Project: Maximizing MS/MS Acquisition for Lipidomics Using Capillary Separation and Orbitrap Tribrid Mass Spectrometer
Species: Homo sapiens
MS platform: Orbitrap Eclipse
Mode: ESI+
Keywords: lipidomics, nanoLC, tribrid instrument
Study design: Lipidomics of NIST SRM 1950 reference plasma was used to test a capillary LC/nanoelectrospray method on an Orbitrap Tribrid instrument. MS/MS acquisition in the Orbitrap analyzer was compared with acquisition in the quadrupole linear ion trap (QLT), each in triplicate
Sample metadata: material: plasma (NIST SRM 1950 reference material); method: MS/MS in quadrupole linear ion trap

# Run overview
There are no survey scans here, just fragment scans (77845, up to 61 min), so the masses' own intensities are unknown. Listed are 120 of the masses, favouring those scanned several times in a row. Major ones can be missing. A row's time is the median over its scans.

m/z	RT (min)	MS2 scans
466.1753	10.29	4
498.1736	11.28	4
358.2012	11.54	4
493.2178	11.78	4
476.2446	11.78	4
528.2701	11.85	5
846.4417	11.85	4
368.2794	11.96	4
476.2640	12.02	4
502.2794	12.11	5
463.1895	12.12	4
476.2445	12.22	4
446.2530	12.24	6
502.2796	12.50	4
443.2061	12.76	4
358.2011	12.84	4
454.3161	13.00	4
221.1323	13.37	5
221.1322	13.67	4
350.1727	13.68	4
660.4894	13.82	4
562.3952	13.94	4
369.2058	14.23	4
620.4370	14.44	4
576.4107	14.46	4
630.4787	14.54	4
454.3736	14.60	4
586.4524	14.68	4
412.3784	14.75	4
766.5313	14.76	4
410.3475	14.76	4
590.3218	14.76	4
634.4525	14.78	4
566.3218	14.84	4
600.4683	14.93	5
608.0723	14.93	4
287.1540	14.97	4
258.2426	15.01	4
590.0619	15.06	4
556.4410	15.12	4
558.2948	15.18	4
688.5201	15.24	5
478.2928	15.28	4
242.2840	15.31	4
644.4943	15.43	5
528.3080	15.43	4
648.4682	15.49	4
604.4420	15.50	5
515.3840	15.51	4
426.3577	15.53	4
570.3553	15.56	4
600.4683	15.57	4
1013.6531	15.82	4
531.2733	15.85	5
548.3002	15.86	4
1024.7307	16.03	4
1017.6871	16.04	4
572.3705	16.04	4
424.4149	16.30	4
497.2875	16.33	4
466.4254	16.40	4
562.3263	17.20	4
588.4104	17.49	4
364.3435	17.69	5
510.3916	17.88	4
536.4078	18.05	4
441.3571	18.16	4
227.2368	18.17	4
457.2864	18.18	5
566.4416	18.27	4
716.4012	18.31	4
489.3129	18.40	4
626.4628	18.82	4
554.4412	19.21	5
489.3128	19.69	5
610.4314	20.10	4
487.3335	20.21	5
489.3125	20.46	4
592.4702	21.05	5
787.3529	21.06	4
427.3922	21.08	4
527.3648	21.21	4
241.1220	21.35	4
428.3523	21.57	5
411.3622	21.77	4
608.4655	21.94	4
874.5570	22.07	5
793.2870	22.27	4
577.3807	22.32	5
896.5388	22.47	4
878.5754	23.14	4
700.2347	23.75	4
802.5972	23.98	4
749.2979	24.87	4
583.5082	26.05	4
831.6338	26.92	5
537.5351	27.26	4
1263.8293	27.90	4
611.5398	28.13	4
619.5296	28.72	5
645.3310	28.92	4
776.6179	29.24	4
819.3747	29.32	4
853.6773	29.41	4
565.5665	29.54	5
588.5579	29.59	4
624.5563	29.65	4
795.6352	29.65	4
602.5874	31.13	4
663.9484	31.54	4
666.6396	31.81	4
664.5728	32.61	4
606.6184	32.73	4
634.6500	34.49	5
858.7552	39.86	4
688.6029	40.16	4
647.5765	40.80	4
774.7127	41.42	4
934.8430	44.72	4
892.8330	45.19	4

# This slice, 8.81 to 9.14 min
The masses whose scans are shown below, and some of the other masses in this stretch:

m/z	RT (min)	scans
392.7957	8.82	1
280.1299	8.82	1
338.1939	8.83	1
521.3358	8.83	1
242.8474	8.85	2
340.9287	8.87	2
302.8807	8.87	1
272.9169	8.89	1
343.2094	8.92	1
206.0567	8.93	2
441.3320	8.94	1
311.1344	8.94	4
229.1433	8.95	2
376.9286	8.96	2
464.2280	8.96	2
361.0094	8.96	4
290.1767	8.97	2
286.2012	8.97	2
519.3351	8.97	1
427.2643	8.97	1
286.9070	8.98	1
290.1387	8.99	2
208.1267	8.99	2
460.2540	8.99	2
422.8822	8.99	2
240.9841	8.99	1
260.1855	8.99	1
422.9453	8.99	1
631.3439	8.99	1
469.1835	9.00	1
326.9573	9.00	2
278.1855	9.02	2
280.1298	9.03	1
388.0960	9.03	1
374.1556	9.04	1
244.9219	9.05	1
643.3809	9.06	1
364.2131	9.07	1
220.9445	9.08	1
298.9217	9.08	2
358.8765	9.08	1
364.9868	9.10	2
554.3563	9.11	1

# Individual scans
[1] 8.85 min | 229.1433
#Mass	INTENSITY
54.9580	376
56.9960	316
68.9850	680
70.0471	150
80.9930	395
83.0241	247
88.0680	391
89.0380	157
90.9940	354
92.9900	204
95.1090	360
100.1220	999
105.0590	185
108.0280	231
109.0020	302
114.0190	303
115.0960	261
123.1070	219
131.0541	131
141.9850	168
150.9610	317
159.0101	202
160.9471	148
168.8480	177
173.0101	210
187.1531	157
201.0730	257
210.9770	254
No confident match or formula.

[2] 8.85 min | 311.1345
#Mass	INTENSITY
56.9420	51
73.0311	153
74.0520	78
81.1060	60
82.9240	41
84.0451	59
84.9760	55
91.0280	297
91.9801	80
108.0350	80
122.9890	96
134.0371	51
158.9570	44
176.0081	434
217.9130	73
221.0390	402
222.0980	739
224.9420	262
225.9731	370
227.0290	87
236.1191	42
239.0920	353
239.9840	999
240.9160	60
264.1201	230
Reads as siloxane background ion. A better scan would help confirm this.

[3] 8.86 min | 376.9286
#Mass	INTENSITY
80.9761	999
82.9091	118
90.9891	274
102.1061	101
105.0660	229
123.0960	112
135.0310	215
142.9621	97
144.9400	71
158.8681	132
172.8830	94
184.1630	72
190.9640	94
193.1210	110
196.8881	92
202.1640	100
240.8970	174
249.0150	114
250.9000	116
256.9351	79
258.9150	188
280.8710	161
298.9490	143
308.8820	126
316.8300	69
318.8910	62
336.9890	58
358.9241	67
Reads as inorganic or metal-containing ion.

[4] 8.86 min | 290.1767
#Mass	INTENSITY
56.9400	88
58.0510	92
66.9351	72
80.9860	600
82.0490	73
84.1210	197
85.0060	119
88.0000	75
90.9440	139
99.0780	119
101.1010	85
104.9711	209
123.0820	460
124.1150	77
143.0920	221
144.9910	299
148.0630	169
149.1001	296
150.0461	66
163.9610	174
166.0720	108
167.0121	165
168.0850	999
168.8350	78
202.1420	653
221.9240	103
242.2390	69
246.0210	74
No confident match or formula.

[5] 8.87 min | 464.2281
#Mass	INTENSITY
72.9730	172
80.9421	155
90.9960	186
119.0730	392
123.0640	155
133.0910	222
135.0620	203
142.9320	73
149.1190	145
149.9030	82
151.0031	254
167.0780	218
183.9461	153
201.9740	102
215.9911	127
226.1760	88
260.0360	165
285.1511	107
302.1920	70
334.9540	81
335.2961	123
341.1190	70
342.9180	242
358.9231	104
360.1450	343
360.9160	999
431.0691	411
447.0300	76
Ion formula probably C24H34NO8+. Some main peaks are unassigned, so the spectrum may be mixed.

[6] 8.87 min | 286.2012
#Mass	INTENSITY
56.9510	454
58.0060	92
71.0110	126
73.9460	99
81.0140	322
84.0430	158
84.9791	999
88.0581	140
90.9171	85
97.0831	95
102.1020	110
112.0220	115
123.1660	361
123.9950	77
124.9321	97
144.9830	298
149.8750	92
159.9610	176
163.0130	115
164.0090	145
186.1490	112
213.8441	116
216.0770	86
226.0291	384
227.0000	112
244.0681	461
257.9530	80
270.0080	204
Ion formula probably C15H28NO4+. Some main peaks are unassigned, so the spectrum may be mixed.

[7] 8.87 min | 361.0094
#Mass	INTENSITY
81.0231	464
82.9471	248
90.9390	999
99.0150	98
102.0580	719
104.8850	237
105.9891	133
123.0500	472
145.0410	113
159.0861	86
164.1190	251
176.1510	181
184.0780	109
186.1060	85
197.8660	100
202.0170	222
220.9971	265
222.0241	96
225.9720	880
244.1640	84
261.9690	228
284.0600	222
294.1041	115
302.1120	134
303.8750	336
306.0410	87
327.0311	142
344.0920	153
Reads as inorganic or metal-containing ion. A better scan would help confirm this.

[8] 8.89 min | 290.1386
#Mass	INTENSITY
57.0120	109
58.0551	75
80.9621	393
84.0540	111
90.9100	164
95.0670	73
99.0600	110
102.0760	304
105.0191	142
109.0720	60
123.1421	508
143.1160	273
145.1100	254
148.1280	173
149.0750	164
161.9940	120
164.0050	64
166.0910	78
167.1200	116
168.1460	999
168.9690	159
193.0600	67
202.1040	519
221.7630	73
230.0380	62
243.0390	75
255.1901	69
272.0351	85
Ion formula probably C16H20NO4+. Some main peaks are unassigned, so the spectrum may be mixed.

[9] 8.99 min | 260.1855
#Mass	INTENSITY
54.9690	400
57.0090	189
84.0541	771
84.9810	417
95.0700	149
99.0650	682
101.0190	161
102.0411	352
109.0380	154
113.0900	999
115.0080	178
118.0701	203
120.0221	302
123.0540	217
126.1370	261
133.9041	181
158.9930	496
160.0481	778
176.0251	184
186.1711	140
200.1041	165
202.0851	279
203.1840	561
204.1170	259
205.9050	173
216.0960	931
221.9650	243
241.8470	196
Ion formula probably C13H26NO4+. Some main peaks are unassigned, so the spectrum may be mixed.

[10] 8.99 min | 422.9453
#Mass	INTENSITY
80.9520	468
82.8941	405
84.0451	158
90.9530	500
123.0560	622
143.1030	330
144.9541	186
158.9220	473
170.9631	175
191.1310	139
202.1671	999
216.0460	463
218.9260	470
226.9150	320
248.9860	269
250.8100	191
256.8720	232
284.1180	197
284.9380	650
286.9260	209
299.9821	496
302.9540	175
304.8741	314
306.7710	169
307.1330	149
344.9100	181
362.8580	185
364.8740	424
Reads as inorganic or metal-containing ion.

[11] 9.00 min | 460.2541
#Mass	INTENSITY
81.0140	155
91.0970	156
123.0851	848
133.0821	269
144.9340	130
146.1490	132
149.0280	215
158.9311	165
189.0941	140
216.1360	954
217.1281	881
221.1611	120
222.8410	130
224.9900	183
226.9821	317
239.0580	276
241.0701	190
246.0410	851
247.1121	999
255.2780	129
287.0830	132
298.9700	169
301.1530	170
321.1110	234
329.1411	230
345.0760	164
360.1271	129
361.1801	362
Ion formula probably C22H38NO9+. A better scan would help confirm this.

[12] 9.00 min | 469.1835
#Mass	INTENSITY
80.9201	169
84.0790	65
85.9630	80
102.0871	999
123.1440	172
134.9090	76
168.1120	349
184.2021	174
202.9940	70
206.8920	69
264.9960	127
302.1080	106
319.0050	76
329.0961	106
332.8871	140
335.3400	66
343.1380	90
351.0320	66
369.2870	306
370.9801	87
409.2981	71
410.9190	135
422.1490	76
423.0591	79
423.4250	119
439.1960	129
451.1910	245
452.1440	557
Ion formula probably C24H30NaO8+.

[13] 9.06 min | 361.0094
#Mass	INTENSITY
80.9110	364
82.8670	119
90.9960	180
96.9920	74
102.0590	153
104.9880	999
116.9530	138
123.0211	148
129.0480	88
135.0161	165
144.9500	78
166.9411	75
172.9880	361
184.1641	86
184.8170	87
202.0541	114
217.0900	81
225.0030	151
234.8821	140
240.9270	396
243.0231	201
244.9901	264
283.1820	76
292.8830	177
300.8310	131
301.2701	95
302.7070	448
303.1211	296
Reads as inorganic or metal-containing ion. A better scan would help confirm this.

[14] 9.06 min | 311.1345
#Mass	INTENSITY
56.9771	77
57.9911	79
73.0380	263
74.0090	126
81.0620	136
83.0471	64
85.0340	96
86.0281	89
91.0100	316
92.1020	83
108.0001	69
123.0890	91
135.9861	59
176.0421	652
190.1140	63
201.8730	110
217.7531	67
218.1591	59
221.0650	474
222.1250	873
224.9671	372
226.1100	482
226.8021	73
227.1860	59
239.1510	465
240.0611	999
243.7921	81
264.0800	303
Reads as siloxane background ion. A better scan would help confirm this.

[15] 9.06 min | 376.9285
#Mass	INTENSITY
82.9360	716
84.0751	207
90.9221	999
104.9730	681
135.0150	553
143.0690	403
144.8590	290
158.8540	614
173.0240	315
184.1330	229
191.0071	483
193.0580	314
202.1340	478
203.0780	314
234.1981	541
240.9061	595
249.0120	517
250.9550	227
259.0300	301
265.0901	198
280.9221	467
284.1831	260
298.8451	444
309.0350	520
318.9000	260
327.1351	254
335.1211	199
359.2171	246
Reads as inorganic or metal-containing ion. A better scan would help confirm this.

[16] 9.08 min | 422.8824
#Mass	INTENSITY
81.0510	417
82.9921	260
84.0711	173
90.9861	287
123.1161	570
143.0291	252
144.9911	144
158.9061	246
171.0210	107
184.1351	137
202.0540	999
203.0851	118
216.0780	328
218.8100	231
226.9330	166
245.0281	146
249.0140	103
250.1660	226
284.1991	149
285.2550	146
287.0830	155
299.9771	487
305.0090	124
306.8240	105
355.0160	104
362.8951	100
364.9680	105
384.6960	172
Reads as inorganic or metal-containing ion. A better scan would help confirm this.

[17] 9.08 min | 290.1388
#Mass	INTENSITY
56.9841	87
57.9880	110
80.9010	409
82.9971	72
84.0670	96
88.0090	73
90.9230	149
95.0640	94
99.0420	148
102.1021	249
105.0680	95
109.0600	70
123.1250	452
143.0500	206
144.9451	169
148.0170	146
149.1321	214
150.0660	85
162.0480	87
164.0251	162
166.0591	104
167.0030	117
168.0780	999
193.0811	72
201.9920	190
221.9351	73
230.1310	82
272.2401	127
Ion formula probably C16H20NO4+. Some main peaks are unassigned, so the spectrum may be mixed.

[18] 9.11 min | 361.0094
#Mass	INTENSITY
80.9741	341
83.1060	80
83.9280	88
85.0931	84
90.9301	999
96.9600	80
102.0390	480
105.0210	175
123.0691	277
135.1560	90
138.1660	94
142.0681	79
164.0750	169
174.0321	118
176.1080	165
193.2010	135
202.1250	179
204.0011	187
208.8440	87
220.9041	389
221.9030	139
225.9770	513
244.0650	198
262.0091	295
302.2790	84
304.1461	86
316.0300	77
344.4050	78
Reads as inorganic or metal-containing ion. A better scan would help confirm this.

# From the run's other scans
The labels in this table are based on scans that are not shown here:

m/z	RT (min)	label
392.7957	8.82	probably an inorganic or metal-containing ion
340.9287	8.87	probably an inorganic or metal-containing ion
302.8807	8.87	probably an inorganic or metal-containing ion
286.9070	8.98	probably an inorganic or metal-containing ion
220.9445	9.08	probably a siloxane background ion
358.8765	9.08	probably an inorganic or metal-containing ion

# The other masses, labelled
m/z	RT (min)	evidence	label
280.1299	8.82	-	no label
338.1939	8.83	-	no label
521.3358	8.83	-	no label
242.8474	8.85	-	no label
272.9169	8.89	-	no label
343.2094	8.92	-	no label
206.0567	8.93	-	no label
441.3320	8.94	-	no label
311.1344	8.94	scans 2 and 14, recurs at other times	probably a siloxane background ion (perhaps background, or a peak's tail)
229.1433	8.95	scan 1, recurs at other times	no label (perhaps background, or a peak's tail)
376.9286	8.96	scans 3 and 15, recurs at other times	probably an inorganic or metal-containing ion (perhaps background, or a peak's tail)
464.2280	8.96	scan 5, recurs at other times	tentatively C24H34NO8+ (the spectrum may be mixed) (perhaps background, or a peak's tail)
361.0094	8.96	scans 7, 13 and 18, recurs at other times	probably an inorganic or metal-containing ion (perhaps background, or a peak's tail)
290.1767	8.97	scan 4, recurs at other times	no label (perhaps background, or a peak's tail)
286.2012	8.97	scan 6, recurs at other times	tentatively C15H28NO4+ (the spectrum may be mixed) (perhaps background, or a peak's tail)
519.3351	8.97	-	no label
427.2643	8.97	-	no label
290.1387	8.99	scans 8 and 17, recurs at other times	tentatively C16H20NO4+ (the spectrum may be mixed) (perhaps background, or a peak's tail)
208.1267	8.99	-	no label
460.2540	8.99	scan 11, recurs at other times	tentatively C22H38NO9+ (perhaps background, or a peak's tail)
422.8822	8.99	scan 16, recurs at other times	probably an inorganic or metal-containing ion (perhaps background, or a peak's tail)
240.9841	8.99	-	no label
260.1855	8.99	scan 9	tentatively C13H26NO4+ (the spectrum may be mixed)
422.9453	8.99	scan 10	probably an inorganic or metal-containing ion
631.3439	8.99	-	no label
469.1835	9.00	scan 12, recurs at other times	tentatively C24H30NaO8+ (perhaps background, or a peak's tail)
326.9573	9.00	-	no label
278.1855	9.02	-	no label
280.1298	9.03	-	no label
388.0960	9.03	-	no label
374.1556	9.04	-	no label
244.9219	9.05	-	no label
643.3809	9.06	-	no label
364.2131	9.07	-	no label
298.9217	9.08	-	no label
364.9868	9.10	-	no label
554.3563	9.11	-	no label